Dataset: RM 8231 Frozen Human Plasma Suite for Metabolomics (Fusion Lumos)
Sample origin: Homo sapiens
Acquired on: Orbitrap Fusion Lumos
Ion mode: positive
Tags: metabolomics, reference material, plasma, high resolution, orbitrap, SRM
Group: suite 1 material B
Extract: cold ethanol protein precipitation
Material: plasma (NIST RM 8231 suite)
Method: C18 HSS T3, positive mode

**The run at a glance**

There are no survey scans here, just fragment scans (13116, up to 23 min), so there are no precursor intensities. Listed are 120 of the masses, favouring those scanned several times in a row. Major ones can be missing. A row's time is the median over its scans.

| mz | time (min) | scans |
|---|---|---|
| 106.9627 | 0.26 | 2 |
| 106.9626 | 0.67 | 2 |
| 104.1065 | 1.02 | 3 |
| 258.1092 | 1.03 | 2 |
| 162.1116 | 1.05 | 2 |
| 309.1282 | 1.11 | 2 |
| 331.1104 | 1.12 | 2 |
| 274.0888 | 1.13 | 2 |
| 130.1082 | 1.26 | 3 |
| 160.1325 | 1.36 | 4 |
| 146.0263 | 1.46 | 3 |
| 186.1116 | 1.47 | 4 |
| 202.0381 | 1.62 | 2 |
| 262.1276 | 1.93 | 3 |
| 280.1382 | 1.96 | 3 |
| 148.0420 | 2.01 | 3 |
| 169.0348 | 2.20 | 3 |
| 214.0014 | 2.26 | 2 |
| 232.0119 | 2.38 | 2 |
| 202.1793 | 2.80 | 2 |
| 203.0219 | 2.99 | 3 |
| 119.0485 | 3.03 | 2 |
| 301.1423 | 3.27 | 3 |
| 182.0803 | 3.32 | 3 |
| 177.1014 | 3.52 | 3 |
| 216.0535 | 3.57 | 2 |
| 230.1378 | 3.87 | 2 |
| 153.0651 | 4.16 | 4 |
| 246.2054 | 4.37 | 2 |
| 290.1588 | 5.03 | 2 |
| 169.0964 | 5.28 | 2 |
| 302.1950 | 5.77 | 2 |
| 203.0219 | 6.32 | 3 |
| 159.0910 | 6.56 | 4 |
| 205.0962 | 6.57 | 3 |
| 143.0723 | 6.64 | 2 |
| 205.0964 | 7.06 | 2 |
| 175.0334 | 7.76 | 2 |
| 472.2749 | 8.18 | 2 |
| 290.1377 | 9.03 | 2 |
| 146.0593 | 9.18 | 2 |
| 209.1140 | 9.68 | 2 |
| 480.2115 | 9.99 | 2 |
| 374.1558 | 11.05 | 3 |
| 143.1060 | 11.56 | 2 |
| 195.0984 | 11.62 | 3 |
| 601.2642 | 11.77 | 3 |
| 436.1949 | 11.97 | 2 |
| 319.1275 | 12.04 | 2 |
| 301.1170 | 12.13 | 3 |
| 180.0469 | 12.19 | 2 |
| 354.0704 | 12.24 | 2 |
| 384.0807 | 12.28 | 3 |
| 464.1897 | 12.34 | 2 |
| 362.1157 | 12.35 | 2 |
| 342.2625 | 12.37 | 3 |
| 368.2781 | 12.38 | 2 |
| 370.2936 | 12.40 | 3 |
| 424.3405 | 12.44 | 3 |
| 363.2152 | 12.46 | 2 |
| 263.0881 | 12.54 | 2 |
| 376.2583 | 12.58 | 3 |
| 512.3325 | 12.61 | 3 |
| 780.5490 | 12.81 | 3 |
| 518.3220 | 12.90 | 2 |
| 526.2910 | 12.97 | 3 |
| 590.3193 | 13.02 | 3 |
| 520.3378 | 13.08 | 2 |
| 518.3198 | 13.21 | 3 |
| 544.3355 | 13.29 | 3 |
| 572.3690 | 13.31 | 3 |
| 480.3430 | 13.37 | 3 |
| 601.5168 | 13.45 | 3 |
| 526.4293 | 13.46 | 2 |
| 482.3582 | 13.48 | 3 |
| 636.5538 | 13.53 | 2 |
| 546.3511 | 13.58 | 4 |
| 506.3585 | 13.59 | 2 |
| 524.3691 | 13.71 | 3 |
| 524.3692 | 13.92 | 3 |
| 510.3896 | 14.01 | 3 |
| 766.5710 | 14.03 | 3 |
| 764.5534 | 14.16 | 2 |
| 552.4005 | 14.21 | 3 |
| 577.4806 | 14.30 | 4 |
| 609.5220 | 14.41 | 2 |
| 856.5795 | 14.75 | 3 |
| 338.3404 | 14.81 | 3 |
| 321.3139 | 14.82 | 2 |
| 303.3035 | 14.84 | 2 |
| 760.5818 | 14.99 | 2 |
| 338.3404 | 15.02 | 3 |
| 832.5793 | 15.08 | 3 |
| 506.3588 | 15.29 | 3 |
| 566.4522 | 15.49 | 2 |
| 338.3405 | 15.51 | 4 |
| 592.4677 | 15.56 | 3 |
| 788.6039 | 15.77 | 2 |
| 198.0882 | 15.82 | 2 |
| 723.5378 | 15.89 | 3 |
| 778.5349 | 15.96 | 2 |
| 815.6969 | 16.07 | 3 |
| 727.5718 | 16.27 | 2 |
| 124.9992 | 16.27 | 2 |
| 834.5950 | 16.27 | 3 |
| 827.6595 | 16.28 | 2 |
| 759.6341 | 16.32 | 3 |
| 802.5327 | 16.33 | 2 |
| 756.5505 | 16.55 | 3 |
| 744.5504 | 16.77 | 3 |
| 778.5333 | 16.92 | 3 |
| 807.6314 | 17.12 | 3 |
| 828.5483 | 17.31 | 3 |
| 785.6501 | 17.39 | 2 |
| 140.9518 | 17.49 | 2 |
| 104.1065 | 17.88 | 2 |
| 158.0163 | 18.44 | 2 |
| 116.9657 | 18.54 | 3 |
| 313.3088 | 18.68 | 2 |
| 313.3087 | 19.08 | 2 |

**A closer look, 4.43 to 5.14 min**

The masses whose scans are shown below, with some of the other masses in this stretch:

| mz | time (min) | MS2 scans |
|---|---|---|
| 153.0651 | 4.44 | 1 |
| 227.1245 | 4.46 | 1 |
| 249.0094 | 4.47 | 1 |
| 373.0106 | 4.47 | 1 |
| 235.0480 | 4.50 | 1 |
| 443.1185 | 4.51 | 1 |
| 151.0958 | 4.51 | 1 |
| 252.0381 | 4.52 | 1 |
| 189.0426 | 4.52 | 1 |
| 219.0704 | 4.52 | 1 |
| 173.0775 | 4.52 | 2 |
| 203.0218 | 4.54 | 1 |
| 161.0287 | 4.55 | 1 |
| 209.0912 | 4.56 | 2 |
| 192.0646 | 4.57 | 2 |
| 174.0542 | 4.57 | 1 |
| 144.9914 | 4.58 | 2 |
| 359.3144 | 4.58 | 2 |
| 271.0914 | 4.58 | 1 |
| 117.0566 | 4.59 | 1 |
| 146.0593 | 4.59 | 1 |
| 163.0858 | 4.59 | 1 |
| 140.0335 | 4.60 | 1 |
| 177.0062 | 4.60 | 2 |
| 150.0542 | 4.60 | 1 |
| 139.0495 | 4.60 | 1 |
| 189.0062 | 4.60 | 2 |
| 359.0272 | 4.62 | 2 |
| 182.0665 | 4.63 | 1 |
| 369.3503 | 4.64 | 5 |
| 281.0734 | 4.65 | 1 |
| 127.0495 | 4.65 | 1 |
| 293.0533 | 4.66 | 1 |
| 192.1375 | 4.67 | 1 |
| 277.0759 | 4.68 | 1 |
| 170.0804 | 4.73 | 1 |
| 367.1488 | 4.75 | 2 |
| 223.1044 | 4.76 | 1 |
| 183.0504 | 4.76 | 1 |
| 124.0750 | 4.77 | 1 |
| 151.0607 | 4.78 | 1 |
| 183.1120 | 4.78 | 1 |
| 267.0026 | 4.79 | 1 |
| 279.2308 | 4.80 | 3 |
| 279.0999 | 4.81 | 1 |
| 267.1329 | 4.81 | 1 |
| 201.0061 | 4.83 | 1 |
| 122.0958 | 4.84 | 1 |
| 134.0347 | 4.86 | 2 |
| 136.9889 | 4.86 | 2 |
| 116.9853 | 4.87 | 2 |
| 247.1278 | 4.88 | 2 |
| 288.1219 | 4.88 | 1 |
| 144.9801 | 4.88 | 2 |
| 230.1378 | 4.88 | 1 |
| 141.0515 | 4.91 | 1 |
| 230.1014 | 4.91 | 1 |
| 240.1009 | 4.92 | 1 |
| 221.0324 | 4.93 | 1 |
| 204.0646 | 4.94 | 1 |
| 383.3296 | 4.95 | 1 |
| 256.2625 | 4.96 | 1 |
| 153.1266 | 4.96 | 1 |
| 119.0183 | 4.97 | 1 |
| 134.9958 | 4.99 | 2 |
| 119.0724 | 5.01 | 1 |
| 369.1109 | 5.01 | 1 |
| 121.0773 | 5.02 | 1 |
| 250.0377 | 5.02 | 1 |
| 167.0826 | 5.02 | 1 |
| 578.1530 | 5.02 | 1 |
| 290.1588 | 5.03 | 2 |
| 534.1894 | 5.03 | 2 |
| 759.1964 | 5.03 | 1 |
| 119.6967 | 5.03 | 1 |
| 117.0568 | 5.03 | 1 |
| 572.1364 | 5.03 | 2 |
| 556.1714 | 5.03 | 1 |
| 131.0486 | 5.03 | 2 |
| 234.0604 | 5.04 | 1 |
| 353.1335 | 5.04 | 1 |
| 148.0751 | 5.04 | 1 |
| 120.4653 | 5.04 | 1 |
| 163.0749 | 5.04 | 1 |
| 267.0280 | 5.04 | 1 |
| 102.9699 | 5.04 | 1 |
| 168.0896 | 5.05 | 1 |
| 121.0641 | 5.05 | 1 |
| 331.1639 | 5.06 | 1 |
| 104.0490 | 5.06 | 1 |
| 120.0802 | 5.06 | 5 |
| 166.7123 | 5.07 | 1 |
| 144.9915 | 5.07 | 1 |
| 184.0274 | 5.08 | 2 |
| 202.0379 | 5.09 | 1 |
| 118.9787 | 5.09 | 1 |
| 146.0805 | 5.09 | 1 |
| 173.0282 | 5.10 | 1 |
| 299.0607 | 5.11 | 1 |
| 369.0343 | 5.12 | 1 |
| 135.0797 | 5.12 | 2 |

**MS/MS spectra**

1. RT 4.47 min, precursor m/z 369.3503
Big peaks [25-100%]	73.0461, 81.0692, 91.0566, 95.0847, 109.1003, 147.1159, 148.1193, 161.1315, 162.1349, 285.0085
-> The ion is C27H45+. A better scan would help confirm this. Some main peaks are unassigned, so the spectrum may be mixed.

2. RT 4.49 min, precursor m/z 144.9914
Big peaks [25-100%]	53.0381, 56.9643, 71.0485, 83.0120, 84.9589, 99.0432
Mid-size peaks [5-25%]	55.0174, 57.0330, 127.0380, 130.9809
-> Small ions: 83.0120 C4H3O2+.

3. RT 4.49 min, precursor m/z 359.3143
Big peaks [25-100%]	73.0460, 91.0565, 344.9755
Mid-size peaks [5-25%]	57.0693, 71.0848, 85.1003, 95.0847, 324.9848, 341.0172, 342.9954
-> The ion is C21H43O4+. Some main peaks are unassigned, so the spectrum may be mixed.

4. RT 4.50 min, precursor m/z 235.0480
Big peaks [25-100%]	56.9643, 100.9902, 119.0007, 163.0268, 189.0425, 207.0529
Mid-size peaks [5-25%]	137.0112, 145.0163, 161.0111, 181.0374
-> Reads as calcium adduct ion (CaC7H15O6+).

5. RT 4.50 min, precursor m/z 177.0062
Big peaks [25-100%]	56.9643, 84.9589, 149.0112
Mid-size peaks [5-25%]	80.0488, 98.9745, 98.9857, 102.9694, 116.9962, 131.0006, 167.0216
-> Reads as calcium adduct ion (CaC4H9O5+).

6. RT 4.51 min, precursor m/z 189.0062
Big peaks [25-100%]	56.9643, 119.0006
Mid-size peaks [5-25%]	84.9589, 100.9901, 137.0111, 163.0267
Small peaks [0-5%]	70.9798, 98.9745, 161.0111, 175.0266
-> Reads as calcium adduct ion (CaC5H9O5+).

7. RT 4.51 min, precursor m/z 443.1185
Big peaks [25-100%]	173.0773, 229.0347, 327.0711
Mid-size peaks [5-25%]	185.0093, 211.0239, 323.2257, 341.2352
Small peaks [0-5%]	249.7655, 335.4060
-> Candidate ion formulas, none certain: C14H30NaO10P2+, score 0.16.

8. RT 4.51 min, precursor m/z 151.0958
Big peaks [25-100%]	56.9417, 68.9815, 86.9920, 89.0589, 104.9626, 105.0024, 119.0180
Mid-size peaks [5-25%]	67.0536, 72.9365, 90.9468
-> Ion C6H15O4+, likely [M+H]+ of C6H14O4; structure open. Some main peaks are unassigned, so the spectrum may be mixed.

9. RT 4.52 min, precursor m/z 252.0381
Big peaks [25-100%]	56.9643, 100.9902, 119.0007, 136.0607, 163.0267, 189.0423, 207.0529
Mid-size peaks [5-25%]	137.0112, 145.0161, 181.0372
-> Reads as calcium adduct ion (CaC6H14NO7+).

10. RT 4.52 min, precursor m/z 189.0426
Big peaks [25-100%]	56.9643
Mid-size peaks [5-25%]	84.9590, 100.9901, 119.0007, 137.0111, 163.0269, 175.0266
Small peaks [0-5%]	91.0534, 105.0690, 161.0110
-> Reads as calcium adduct ion (CaC6H13O4+).

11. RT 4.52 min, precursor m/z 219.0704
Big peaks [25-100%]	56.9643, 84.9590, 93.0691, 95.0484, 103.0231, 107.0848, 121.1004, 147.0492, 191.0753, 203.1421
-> Mass differences fit CO to 191.0753.

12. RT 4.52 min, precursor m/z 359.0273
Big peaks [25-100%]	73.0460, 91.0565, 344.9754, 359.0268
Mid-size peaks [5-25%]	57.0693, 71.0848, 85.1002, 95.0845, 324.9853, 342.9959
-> Small ions: 95.0845 C7H11+, 85.1002 C6H13+, 71.0848 C5H11+, 57.0693 C4H9+.

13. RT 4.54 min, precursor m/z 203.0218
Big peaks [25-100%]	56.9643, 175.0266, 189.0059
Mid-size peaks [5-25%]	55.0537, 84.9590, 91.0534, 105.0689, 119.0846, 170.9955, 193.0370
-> Reads as calcium adduct ion (CaC6H11O5+).

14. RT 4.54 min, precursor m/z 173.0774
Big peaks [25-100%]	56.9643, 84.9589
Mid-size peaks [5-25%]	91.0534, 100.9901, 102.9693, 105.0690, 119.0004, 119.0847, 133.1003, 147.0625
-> Comes out with scan 8, and the two masses fit one molecule, C6H14O4, as [M+H]+ there and [M+Na]+ here. That would make the ion C6H14NaO4+.

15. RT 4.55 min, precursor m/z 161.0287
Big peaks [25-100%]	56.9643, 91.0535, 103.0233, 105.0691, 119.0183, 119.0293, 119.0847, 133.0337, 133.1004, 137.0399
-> Mass differences fit CO to 133.0337, C2H2O to 119.0183.

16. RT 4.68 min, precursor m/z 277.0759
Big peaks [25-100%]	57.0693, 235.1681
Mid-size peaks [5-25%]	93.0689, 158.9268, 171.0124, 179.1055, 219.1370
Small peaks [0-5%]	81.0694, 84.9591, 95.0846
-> Small ions: 57.0693 C4H9+.

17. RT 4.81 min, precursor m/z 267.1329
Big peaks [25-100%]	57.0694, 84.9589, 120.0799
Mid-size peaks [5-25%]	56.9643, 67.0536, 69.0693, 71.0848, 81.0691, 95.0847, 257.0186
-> Ion formula probably C13H19N2O4+. A better scan would help confirm this.
Chance of each structure for C13H18N2O4 [M+H]+: H-Thr-Phe-OH, CC(O)C(N)C(=O)NC(Cc1ccccc1)C(=O)O: 0.06; NCC(O)CC(=O)NC(Cc1ccccc1)C(=O)O (in silico): 0.04; none of these: 0.90
Peaks: m/z 57.0694 C4H9+; m/z 67.0536 C5H7+; m/z 69.0693 C5H9+ (C8H10N2O4 lost); m/z 71.0848 C5H11+ (C8H8N2O4 lost); m/z 81.0691 C6H9+ (C7H10N2O4 lost); m/z 95.0847 C7H11+ (C6H8N2O4 lost); m/z 120.0799 C8H10N+ (C5H9NO4 lost)

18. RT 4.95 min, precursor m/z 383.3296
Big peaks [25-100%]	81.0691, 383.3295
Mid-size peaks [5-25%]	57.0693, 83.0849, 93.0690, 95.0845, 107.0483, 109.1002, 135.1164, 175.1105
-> [M+H]+ of C27H42O; a weak lead is 3,5-cholestadien-7-one, CC(C)CCCC(C)C1CCC2C3C(=O)C=C4C=CCCC4(C)C3CCC12C or something close to it. Likely class: Steroids and steroid derivatives.
Chance of each structure for C27H42O [M+H]+: 3,5-cholestadien-7-one, CC(C)CCCC(C)C1CCC2C3C(=O)C=C4C=CCCC4(C)C3CCC12C: 0.41; CC(C)CCCC(C)C1CCC2C3=CC=C4CC(=O)CCC4(C)C3CCC21C: 0.20; CC(C)CCCC(C)C1CCC2C3=CC(=O)C4CC=CCC4(C)C3CCC21C: 0.06; none of these: 0.33
Peaks: m/z 57.0693 C4H9+; m/z 81.0691 C6H9+; m/z 83.0849 C6H11+; m/z 93.0690 C7H9+; m/z 95.0845 C7H11+; m/z 107.0483 C7H7O+; m/z 109.1002 C8H13+; m/z 135.1164 C10H15+; m/z 175.1105 C12H15O+; m/z 383.3295 C27H43O+ precursor

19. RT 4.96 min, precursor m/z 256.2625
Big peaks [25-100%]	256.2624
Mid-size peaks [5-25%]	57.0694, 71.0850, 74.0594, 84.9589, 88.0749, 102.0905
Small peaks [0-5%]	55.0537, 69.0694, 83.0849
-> Likely Palmitamide, CCCCCCCCCCCCCCCC(N)=O or a close isomer (C16H33NO, [M+H]+). Likely class: Fatty Acyls.
Chance of each structure for C16H33NO [M+H]+: Palmitamide, CCCCCCCCCCCCCCCC(N)=O: 0.45; none of these: 0.55
Peaks: m/z 55.0537 C4H7+; m/z 57.0694 C4H9+ (C12H25NO lost); m/z 69.0694 C5H9+ (C11H25NO lost); m/z 71.0850 C5H11+ (C11H23NO lost); m/z 74.0594 C3H8NO+ (C13H26 lost); m/z 83.0849 C6H11+ (C10H23NO lost); m/z 88.0749 C4H10NO+ (C12H24 lost); m/z 102.0905 C5H12NO+ (C11H22 lost); m/z 256.2624 C16H34NO+ precursor

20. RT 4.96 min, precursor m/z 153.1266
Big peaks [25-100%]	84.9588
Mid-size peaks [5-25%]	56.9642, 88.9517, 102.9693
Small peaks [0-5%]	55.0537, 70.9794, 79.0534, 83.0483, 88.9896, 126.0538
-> Ion C10H17O+, likely [M+H]+ of C10H16O; structure open. Some main peaks are unassigned, so the spectrum may be mixed.

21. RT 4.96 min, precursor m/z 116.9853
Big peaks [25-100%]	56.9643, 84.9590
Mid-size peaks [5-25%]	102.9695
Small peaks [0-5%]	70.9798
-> Reads as inorganic or metal-containing ion.

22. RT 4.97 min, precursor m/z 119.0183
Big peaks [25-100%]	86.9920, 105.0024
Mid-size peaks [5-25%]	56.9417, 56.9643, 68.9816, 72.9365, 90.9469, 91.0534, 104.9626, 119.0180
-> Reads as magnesium adduct ion (MgC2H7O4+).

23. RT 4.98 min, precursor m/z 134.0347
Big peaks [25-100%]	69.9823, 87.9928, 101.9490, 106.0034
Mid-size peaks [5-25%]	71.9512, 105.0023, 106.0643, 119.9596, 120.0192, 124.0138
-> Mass differences fit C2H4 to 106.0034, C2H6O to 87.9928.

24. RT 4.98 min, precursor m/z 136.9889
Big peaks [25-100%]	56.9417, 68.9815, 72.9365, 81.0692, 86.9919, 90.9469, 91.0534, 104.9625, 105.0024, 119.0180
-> Reads as iron adduct ion (FeC2H9O3+).

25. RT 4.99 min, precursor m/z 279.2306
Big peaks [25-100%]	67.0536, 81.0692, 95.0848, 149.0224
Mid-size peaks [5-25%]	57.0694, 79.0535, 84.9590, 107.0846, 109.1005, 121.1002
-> The ion is C18H31O2+. Likely class: Fatty Acyls.
Peaks: m/z 57.0694 C4H9+; m/z 67.0536 C5H7+; m/z 79.0535 C6H7+; m/z 81.0692 C6H9+ (C12H22O2 lost); m/z 95.0848 C7H11+ (C11H20O2 lost); m/z 107.0846 C8H11+ (C10H20O2 lost); m/z 109.1005 C8H13+ (C10H18O2 lost); m/z 121.1002 C9H13+ (C9H18O2 lost)

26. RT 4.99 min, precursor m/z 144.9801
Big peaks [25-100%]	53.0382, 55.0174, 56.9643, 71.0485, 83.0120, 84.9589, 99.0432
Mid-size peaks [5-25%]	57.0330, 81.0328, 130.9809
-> Mass differences fit C2H4O2 to 84.9589. Small ions: 83.0120 C4H3O2+.

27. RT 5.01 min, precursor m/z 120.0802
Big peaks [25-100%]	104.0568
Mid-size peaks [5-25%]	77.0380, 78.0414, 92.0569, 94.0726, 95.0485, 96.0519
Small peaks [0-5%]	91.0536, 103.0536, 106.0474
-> The ion is C8H10N+. Possibly formed in the source. Some main peaks are unassigned, so the spectrum may be mixed.

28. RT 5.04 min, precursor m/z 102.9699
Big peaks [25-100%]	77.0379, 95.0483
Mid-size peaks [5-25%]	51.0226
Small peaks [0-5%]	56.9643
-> Unassigned.

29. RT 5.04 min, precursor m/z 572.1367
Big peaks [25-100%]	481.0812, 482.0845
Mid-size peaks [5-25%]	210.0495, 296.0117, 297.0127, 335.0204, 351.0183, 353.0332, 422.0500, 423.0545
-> Candidate ion formulas, none certain: C19H30N3O15S+, score 0.19.

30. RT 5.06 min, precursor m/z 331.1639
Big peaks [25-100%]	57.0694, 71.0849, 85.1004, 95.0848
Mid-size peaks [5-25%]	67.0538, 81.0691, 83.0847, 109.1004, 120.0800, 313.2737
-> [2M+H]+ of C9H11NO2, probably Phenylalanine, NC(Cc1ccccc1)C(=O)O. This ion alone may not settle the call.
Peaks: m/z 57.0694 C4H9+; m/z 67.0538 C5H7+; m/z 71.0849 C5H11+; m/z 81.0691 C6H9+; m/z 83.0847 C6H11+; m/z 85.1004 C6H13+; m/z 95.0848 C7H11+; m/z 109.1004 C8H13+; m/z 120.0800 C8H10N+ phenylalanine immonium

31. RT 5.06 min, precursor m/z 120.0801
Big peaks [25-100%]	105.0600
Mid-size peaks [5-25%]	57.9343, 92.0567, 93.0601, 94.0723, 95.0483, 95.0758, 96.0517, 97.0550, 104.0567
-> Ion formula probably C8H10N+. A better scan would help confirm this. Some main peaks are unassigned, so the spectrum may be mixed.

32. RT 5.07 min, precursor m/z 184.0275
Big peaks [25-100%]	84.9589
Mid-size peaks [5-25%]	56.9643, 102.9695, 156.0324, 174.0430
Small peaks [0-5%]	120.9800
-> Reads as inorganic or metal-containing ion.

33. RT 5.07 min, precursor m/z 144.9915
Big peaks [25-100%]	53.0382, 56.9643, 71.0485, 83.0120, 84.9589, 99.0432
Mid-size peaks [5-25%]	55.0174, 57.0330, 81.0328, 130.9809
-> Small ions: 83.0120 C4H3O2+.

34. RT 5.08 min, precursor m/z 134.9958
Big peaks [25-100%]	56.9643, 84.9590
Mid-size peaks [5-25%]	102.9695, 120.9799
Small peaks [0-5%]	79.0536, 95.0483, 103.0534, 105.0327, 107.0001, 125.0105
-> Reads as calcium adduct ion (CaC2H7O4+).

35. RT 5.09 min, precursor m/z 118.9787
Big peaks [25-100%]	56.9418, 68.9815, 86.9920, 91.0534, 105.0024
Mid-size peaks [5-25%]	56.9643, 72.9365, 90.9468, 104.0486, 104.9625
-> Reads as iron adduct ion (FeC2H7O2+). A better scan would help confirm this.

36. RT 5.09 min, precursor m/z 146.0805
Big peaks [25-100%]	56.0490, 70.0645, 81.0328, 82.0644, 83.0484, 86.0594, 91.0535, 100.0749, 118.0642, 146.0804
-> Ion formula probably C6H12NO3+.
Peaks: m/z 56.0490 C3H6N+ (C3H6O3 lost); m/z 70.0645 C4H8N+ (C2H4O3 lost); m/z 81.0328 C5H5O+; m/z 82.0644 C5H8N+ (CH2O2 + H2O lost); m/z 83.0484 C5H7O+ (CH5NO2 lost); m/z 86.0594 C4H8NO+ (C2H4O2 lost); m/z 100.0749 C5H10NO+ (CH2O2 lost); m/z 146.0804 C6H12NO3+ precursor

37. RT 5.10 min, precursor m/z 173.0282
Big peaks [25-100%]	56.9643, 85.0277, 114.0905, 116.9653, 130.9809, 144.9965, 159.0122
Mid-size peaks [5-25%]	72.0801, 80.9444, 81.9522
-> Reads as inorganic or metal-containing ion. A better scan would help confirm this.

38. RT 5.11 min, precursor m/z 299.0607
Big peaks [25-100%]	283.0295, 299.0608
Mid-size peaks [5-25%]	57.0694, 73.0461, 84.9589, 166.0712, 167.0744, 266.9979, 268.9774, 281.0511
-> Small ions: 57.0694 C4H9+.

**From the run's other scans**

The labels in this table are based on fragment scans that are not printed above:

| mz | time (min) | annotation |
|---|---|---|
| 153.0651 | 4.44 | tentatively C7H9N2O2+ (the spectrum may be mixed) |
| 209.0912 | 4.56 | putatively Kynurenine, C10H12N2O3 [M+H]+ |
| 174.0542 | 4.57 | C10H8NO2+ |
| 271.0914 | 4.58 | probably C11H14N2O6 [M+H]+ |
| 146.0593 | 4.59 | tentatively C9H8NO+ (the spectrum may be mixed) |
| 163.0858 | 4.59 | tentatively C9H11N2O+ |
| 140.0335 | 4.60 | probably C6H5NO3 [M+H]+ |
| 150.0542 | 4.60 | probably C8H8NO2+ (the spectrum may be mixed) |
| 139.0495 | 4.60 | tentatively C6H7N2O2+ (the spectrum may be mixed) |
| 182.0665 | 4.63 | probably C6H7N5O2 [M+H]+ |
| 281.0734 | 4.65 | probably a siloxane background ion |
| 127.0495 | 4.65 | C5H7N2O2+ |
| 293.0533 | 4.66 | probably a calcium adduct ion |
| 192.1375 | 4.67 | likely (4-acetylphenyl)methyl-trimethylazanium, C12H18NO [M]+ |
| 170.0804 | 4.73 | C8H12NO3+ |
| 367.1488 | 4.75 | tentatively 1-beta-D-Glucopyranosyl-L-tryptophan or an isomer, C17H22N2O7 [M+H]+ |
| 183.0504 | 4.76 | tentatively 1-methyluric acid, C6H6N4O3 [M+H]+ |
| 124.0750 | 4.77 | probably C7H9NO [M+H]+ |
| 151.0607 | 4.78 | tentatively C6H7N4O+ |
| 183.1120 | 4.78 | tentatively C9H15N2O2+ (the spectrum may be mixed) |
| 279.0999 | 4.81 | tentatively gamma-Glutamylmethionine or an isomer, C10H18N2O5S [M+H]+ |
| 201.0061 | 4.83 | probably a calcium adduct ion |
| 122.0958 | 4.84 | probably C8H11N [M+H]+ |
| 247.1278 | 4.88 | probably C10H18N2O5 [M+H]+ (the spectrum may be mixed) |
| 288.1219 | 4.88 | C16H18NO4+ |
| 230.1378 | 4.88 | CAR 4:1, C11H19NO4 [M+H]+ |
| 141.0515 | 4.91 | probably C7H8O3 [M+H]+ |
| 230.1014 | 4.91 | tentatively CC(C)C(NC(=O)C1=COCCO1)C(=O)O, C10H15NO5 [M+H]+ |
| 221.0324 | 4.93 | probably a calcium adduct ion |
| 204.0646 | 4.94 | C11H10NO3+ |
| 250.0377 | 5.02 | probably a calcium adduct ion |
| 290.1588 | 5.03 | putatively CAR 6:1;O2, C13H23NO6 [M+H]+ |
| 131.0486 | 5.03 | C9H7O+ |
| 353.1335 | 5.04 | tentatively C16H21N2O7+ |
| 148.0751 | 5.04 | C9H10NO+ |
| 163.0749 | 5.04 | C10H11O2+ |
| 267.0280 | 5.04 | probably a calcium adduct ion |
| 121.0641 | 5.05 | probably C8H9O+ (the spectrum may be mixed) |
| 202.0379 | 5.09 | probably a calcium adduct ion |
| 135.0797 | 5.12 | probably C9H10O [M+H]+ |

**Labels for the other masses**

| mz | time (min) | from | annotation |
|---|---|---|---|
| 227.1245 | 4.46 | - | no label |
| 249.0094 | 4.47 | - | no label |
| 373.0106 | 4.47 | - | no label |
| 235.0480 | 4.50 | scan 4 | probably a calcium adduct ion |
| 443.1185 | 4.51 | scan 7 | no label |
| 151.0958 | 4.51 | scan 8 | probably C6H14O4 [M+H]+ (the spectrum may be mixed) |
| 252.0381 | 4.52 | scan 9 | probably a calcium adduct ion |
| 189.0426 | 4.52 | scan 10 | probably a calcium adduct ion |
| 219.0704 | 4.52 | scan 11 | no label |
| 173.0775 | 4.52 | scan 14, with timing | probably [M+Na]+ of the molecule that gives 151.0958 (C6H14O4) |
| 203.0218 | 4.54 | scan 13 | probably a calcium adduct ion |
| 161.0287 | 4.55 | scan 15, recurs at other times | no label (perhaps background, or a peak's tail) |
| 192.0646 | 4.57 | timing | probably [M+H-NH3]+ of the molecule that gives 209.0912 (putatively Kynurenine) |
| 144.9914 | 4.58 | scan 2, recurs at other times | no label (perhaps background, or a peak's tail) |
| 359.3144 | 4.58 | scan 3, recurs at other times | probably C21H43O4+ (the spectrum may be mixed) (perhaps background, or a peak's tail) |
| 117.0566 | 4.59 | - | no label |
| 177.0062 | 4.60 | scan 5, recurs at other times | probably a calcium adduct ion (perhaps background, or a peak's tail) |
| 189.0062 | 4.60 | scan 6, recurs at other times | probably a calcium adduct ion (perhaps background, or a peak's tail) |
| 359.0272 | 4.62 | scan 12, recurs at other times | no label (perhaps background, or a peak's tail) |
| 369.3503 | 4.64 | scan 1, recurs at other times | probably C27H45+ (the spectrum may be mixed) (perhaps background, or a peak's tail) |
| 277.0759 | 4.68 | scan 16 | no label |
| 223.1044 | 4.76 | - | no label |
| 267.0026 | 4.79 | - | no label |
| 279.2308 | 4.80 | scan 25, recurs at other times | C18H31O2+ (perhaps background, or a peak's tail) |
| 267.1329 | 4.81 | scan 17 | tentatively C13H19N2O4+ |
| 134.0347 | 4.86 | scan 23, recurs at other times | no label (perhaps background, or a peak's tail) |
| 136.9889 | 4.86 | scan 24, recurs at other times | probably an iron adduct ion (perhaps background, or a peak's tail) |
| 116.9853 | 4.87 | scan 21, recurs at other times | probably an inorganic or metal-containing ion (perhaps background, or a peak's tail) |
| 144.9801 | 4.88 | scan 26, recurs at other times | no label (perhaps background, or a peak's tail) |
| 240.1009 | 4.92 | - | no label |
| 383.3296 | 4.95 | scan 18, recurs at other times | tentatively 3,5-cholestadien-7-one or an isomer, C27H42O [M+H]+ (perhaps background, or a peak's tail) |
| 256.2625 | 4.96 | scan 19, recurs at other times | likely Palmitamide or an isomer, C16H33NO [M+H]+, usually a lab contaminant (perhaps background, or a peak's tail) |
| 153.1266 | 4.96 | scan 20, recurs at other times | probably C10H16O [M+H]+ (the spectrum may be mixed) (perhaps background, or a peak's tail) |
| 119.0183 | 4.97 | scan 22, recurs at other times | probably a magnesium adduct ion (perhaps background, or a peak's tail) |
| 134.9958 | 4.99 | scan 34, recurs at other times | probably a calcium adduct ion (perhaps background, or a peak's tail) |
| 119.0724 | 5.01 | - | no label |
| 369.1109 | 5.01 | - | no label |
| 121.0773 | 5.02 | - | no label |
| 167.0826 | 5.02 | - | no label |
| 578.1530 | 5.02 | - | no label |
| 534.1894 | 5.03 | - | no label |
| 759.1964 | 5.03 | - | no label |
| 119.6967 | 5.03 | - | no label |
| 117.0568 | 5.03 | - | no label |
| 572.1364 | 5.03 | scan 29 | no label |
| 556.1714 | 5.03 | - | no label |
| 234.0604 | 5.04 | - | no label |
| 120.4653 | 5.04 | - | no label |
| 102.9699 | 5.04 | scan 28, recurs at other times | no label (perhaps background, or a peak's tail) |
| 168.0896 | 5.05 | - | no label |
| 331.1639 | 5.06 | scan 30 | likely Phenylalanine, C9H11NO2 [2M+H]+ |
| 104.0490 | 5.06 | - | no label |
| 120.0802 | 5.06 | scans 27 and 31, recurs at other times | probably C8H10N+ (the spectrum may be mixed) (perhaps background, or a peak's tail) |
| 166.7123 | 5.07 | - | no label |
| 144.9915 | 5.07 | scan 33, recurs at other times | no label (perhaps background, or a peak's tail) |
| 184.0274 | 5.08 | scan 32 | probably an inorganic or metal-containing ion |
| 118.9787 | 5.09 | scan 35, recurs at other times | probably an iron adduct ion (perhaps background, or a peak's tail) |
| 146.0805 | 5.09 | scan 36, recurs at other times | tentatively C6H12NO3+ (perhaps background, or a peak's tail) |
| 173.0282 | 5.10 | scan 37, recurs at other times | probably an inorganic or metal-containing ion (perhaps background, or a peak's tail) |
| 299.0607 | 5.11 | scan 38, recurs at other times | no label (perhaps background, or a peak's tail) |
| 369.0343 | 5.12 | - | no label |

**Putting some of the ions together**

- At 4.51 min, 2 masses probably come from one molecule, C6H14O4: 151.0958 [M+H]+ and 173.0775 [M+Na]+.
- At 4.56 min, 2 masses probably come from one molecule, putatively Kynurenine (C10H12N2O3): 209.0912 [M+H]+ and 192.0646 [M+H-NH3]+.